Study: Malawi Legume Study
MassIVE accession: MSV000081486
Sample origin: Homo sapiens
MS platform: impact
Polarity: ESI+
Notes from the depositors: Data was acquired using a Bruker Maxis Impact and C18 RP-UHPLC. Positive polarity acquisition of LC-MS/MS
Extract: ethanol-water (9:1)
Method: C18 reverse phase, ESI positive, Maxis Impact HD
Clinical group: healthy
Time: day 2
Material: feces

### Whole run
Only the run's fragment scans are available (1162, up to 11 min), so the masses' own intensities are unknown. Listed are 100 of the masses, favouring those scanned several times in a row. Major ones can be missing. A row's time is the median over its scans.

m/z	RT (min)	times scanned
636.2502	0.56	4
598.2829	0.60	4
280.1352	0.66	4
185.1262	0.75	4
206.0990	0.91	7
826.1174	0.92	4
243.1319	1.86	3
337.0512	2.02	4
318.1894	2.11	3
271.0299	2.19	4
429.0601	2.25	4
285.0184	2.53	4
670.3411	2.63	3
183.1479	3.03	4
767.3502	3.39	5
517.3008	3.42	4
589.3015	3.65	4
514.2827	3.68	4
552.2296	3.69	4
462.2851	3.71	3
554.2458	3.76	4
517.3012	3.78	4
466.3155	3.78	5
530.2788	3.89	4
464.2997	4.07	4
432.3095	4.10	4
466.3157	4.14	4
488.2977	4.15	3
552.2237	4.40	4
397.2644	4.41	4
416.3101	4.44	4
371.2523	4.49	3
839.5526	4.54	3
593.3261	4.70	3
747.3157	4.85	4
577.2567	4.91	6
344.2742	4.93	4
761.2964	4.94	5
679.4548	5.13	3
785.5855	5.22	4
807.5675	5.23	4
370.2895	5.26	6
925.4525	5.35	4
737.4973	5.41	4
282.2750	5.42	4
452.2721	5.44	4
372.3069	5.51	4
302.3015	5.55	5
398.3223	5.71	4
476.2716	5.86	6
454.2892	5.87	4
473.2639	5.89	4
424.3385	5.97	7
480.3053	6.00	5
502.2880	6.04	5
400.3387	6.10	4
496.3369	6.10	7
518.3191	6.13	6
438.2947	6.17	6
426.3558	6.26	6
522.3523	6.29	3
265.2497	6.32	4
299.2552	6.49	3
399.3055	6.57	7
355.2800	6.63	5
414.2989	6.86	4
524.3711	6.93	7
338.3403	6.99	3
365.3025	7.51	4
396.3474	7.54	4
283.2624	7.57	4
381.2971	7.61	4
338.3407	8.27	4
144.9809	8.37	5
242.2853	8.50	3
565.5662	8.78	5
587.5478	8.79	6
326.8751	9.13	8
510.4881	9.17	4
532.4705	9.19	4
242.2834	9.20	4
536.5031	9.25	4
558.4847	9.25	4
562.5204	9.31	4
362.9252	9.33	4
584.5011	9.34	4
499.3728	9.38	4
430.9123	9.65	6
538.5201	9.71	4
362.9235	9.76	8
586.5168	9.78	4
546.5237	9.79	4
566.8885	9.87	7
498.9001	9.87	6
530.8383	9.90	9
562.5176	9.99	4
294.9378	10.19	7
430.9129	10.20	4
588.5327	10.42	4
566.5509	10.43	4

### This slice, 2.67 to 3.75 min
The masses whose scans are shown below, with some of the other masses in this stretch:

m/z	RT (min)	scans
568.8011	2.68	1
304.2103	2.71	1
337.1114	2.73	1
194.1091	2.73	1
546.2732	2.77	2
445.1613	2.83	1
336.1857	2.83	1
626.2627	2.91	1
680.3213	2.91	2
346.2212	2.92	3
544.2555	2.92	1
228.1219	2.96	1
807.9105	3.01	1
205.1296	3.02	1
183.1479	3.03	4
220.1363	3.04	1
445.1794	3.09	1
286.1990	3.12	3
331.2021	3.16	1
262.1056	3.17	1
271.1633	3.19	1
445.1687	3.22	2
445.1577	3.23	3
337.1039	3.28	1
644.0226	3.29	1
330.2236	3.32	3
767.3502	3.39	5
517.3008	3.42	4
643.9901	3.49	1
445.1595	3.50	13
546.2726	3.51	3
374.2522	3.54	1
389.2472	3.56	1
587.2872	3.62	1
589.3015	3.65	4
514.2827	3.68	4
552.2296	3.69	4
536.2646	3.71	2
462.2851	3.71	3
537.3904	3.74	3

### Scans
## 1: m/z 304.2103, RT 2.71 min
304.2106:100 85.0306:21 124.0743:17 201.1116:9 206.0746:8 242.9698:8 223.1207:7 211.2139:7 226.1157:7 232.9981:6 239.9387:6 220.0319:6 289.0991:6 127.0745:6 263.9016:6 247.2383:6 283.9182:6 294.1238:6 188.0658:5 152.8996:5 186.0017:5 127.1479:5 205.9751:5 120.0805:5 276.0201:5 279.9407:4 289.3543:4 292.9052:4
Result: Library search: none. No confident formula. Small ions: 127.1479 C9H19+, 120.0805 C8H10N+.

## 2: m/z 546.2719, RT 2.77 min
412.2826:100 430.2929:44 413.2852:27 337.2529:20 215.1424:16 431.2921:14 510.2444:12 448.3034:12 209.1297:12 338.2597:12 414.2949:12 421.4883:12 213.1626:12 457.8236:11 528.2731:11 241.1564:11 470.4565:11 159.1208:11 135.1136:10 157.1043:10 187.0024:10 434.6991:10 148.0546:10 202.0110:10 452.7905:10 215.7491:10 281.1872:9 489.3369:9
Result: The ion is C26H44NO9S+. Estimated probability 0.95. Class: Steroids and steroid derivatives.
Peak assignments: 157.1043: C9H17S+; 159.1208: C9H19S+; 213.1626: C16H21+; 215.1424: C15H19O+; 337.2529: C24H33O+

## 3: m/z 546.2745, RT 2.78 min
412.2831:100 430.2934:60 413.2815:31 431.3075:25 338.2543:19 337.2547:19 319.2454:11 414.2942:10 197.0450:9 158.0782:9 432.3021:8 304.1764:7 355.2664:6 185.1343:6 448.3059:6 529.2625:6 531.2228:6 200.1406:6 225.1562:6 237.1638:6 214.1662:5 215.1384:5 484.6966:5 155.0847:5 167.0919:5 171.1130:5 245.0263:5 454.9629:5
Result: [M+H]+ of C26H43NO9S; a weak lead is CC(CCC(=O)NCC(=O)O)C1CCC2C3C(O)CC4CC(OS(=O)(=O)O)CCC4(C)C3CC(O)C12C or something close to it. Estimated probability 0.51. Class: Steroids and steroid derivatives.
Candidates for C26H43NO9S [M+H]+, with the chance of each: CC(CCC(=O)NCC(=O)O)C1CCC2C3C(O)CC4CC(OS(=O)(=O)O)CCC4(C)C3CC(O)C12C (36%); CC(CCC(=O)NCC(=O)O)C1CCC2C3C(OS(=O)(=O)O)CC4CC(O)CCC4(C)C3CC(O)C12C (13%); not listed (51%)
Peak assignments: 155.0847: C12H11+; 167.0919: C6H15O5+; 197.0450: C9H9O5+; 237.1638: C18H21+; 245.0263: C13H9O3S+; 304.1764: C14H26NO6+; 319.2454: C21H35S+; 338.2543: C16H36NO6+; 355.2664: C21H39O2S+; 448.3059: C26H42NO5+ loss of H2O4S

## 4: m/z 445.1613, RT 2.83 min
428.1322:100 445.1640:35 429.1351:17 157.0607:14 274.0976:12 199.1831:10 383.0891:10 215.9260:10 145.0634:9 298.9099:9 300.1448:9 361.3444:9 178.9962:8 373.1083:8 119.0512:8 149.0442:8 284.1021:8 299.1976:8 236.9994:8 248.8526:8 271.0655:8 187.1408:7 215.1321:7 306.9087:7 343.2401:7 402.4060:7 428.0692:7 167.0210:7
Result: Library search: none. No confident formula. Mass differences fit NH3 to 428.1322.

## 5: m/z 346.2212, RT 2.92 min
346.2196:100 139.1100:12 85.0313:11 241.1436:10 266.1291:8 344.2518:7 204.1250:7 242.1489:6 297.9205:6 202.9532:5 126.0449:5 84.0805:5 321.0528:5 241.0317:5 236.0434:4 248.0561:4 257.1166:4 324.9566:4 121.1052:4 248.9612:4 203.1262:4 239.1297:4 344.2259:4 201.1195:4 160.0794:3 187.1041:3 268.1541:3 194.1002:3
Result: Ion formula probably C17H32NO6+. A better scan would help confirm this.

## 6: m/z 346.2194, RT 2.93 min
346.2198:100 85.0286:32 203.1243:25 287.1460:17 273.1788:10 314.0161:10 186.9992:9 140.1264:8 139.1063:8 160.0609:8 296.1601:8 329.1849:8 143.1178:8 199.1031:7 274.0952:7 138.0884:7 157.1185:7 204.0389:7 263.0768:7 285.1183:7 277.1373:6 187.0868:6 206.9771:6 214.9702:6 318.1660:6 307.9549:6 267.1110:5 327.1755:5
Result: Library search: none. No confident formula. Mass differences fit C3H9N to 287.1460. Small ions: 85.0286 C4H5O2+.

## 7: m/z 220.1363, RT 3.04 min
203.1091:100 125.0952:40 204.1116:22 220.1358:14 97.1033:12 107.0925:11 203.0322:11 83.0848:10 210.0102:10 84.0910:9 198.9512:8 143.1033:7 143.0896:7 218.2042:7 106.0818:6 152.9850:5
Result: Ion formula probably C10H22NO2S+. This spectrum alone may not be enough to confirm it. Estimated probability 0.70.
Peak assignments: 83.0848: C6H11+; 125.0952: C8H13O+; 143.0896: C8H15S+ loss of C2H7NO2; 203.1091: C10H19O2S+ loss of NH3; 220.1358: C10H22NO2S+ precursor

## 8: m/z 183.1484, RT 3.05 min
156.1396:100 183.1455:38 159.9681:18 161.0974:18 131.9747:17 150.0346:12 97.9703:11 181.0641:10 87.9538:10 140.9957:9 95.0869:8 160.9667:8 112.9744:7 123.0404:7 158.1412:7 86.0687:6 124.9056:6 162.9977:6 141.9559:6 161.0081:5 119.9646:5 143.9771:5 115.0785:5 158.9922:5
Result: Likely formula C10H18N2O ([M+H]+, ion C10H19N2O+). A better scan would help confirm this. Estimated probability 0.86.
Peak assignments: 156.1396: C9H18NO+ loss of HCN

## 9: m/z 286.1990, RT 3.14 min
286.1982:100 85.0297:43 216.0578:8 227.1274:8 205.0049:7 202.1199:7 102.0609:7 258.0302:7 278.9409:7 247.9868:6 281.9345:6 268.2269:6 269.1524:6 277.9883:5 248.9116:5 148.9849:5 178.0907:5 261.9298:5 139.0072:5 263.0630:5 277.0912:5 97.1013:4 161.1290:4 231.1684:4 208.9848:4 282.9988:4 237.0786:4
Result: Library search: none. No confident formula. Small ions: 85.0297 C4H5O2+.

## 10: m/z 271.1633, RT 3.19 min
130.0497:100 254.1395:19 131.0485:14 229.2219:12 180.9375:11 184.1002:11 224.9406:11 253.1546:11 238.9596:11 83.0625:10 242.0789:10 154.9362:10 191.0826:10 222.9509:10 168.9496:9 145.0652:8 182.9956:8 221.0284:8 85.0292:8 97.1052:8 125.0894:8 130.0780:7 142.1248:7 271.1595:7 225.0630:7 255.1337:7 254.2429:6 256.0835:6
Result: Likely formula C13H22N2O4 ([M+H]+, ion C13H23N2O4+). Estimated probability 0.82. Class: Carboxylic acids and derivatives. A better scan would help confirm this.
Peak assignments: 85.0292: C4H5O2+; 130.0497: C5H8NO3+; 131.0485: C9H7O+; 145.0652: C10H9O+; 191.0826: C10H11N2O2+; 253.1546: C13H21N2O3+ loss of H2O; 254.1395: C13H20NO4+ loss of NH3; 255.1337: C12H19N2O4+ loss of CH4

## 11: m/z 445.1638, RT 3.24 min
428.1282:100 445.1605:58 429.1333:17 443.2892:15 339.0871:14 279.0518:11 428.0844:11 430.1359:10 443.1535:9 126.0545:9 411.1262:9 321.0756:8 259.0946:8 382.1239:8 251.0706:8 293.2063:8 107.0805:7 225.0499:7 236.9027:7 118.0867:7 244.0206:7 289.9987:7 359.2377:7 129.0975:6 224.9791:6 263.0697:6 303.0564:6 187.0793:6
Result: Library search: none. No confident formula. Small ions: 118.0867 C5H12NO2+, 107.0805 C3H11N2O2+.

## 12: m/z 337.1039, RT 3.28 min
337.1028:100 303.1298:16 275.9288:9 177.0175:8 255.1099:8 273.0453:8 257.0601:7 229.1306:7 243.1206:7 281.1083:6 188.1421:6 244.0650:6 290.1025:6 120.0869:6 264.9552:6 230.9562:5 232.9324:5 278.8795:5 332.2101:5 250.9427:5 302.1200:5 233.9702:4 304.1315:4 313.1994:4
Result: Ion formula probably C18H18NaO5+. Another ion of the same compound would help confirm this.

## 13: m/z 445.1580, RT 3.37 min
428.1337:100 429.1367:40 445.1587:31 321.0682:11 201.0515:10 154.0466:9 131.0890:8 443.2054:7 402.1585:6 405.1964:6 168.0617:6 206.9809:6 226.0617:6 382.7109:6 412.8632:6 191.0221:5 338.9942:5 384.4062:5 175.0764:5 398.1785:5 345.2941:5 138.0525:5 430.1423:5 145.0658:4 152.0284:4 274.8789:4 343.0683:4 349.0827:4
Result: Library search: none. Ranked ion formulas (unconfirmed): C18H29N4O5S2+ 0.18. Mass differences fit NH3 to 428.1337.

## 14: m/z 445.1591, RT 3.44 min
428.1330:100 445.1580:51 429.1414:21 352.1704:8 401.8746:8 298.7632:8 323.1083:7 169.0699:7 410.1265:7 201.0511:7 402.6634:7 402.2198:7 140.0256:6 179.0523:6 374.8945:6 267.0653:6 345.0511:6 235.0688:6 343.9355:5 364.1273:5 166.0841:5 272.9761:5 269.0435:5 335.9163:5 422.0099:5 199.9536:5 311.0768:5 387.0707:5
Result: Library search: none. Ranked ion formulas (unconfirmed): C20H24F3N2O6+ 0.45. Mass differences fit NH3 to 428.1330.

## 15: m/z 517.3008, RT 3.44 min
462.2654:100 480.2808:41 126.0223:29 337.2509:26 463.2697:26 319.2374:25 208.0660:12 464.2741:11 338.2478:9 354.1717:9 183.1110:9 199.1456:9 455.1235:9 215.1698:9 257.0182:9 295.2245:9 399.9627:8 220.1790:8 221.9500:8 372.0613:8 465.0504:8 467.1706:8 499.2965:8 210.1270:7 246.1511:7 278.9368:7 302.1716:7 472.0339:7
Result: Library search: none. No confident formula.

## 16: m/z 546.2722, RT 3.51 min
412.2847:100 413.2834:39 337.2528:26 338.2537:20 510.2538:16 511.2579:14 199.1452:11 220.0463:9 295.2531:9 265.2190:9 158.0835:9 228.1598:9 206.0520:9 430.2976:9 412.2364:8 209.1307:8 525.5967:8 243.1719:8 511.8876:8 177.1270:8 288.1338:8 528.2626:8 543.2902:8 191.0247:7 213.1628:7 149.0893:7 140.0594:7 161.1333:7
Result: Likely formula C26H43NO9S ([M+H]+, ion C26H44NO9S+). Estimated probability 0.96. Class: Steroids and steroid derivatives.
Candidates for C26H43NO9S [M+H]+, with the chance of each: CC(CCC(=O)NCC(=O)O)C1CCC2C3C(O)CC4CC(OS(=O)(=O)O)CCC4(C)C3CC(O)C12C (45%); CC(CCC(=O)NCC(=O)O)C1CCC2C3C(OS(=O)(=O)O)CC4CC(O)CCC4(C)C3CC(O)C12C (9%); Cholane glycine derivative, CC(CCC(=O)NCC(=O)O)C1CCC2C3C(O)CC4CC(O)CCC4(C)C3CC(OS(=O)(=O)O)C12C (4%); not listed (42%)
Peak assignments: 161.1333: C12H17+; 177.1270: C12H17O+; 213.1628: C16H21+; 220.0463: C7H10NO7+; 228.1598: C12H22NO3+; 337.2528: C24H33O+; 430.2976: C23H44NO4S+; 510.2538: C26H40NO7S+ loss of 2 H2O; 528.2626: C26H42NO8S+ loss of H2O

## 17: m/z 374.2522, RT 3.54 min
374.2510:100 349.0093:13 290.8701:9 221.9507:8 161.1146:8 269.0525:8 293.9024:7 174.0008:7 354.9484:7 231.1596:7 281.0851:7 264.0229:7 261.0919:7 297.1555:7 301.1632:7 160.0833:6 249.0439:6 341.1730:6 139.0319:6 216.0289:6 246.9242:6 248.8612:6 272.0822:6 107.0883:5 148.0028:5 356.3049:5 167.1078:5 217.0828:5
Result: Ion formula probably C19H36NO6+. A better scan would help confirm this.

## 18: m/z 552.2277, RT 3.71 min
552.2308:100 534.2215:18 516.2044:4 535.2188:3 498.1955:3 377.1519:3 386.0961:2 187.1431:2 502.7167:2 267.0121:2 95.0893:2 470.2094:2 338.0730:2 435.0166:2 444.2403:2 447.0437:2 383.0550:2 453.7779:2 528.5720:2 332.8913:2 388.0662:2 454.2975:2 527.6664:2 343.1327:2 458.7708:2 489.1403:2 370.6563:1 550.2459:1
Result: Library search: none. No confident formula. Mass differences fit 2 H2O to 516.2044, 3 H2O to 498.1955.

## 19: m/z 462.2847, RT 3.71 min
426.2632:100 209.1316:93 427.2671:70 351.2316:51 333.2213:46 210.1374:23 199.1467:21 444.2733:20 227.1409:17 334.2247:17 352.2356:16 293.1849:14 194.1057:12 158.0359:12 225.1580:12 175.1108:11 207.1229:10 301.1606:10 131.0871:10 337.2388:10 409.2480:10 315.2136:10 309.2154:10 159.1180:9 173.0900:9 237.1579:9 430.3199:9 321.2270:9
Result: Likely formula C26H39NO6 ([M+H]+, ion C26H40NO6+). Estimated probability 0.72. Class: Steroids and steroid derivatives.
Peak assignments: 159.1180: C12H15+; 175.1108: C12H15O+; 199.1467: C15H19+; 207.1229: C9H19O5+; 209.1316: C16H17+; 321.2270: C16H33O6+; 333.2213: C24H29O+; 337.2388: C20H33O4+; 351.2316: C24H31O2+; 426.2632: C26H36NO4+ loss of 2 H2O; 444.2733: C26H38NO5+ loss of H2O

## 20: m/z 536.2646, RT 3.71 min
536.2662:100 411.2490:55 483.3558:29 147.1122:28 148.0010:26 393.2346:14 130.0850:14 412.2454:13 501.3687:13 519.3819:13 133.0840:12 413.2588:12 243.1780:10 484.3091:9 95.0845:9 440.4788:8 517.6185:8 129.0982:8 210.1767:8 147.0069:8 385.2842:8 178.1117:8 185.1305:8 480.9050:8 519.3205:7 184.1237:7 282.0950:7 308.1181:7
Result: Ion formula probably C26H43NNaO7S+. Another ion of the same compound would help confirm this.

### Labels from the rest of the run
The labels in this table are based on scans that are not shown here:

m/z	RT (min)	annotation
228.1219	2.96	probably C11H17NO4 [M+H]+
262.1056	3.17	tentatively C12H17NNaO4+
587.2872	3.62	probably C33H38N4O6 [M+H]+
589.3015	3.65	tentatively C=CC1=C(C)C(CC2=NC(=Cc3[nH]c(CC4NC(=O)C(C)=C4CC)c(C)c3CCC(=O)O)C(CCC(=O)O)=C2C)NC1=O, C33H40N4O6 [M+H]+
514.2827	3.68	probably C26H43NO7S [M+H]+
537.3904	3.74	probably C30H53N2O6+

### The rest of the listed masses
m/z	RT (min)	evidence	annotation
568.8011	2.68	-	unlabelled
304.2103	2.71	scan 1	unlabelled
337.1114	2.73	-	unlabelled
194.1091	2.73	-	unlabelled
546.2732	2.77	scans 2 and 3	tentatively CC(CCC(=O)NCC(=O)O)C1CCC2C3C(O)CC4CC(OS(=O)(=O)O)CCC4(C)C3CC(O)C12C or an isomer, C26H43NO9S [M+H]+
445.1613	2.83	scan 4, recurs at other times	unlabelled (perhaps background, or a peak's tail)
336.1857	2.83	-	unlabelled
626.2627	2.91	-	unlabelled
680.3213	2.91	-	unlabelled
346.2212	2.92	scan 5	tentatively C17H32NO6+
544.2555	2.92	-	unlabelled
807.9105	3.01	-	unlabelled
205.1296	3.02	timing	probably [M+Na]+ of the molecule that gives 183.1479 (C10H18N2O)
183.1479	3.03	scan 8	probably C10H18N2O [M+H]+
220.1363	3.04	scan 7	tentatively C10H22NO2S+
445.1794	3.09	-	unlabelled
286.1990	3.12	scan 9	unlabelled
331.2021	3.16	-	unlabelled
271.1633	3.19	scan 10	probably C13H22N2O4 [M+H]+
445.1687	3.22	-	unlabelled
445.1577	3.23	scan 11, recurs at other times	unlabelled (perhaps background, or a peak's tail)
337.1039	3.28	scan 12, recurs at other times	tentatively C18H18NaO5+ (perhaps background, or a peak's tail)
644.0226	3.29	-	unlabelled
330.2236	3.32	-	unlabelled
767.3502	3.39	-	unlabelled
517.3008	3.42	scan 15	unlabelled
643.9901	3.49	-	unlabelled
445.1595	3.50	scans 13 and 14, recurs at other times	unlabelled (perhaps background, or a peak's tail)
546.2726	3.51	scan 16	probably C26H43NO9S [M+H]+
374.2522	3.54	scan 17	tentatively C19H36NO6+
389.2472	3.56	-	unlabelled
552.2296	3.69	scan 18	unlabelled
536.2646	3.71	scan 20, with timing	probably [M+Na]+ of the molecule that gives 514.2827 (C26H43NO7S)
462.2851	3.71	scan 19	probably C26H39NO6 [M+H]+

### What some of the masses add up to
- At 3.03 min, 2 masses probably come from one molecule, C10H18N2O: 183.1479 [M+H]+ and 205.1296 [M+Na]+.
- At 3.68 min, 2 masses probably come from one molecule, C26H43NO7S: 514.2827 [M+H]+ and 536.2646 [M+Na]+.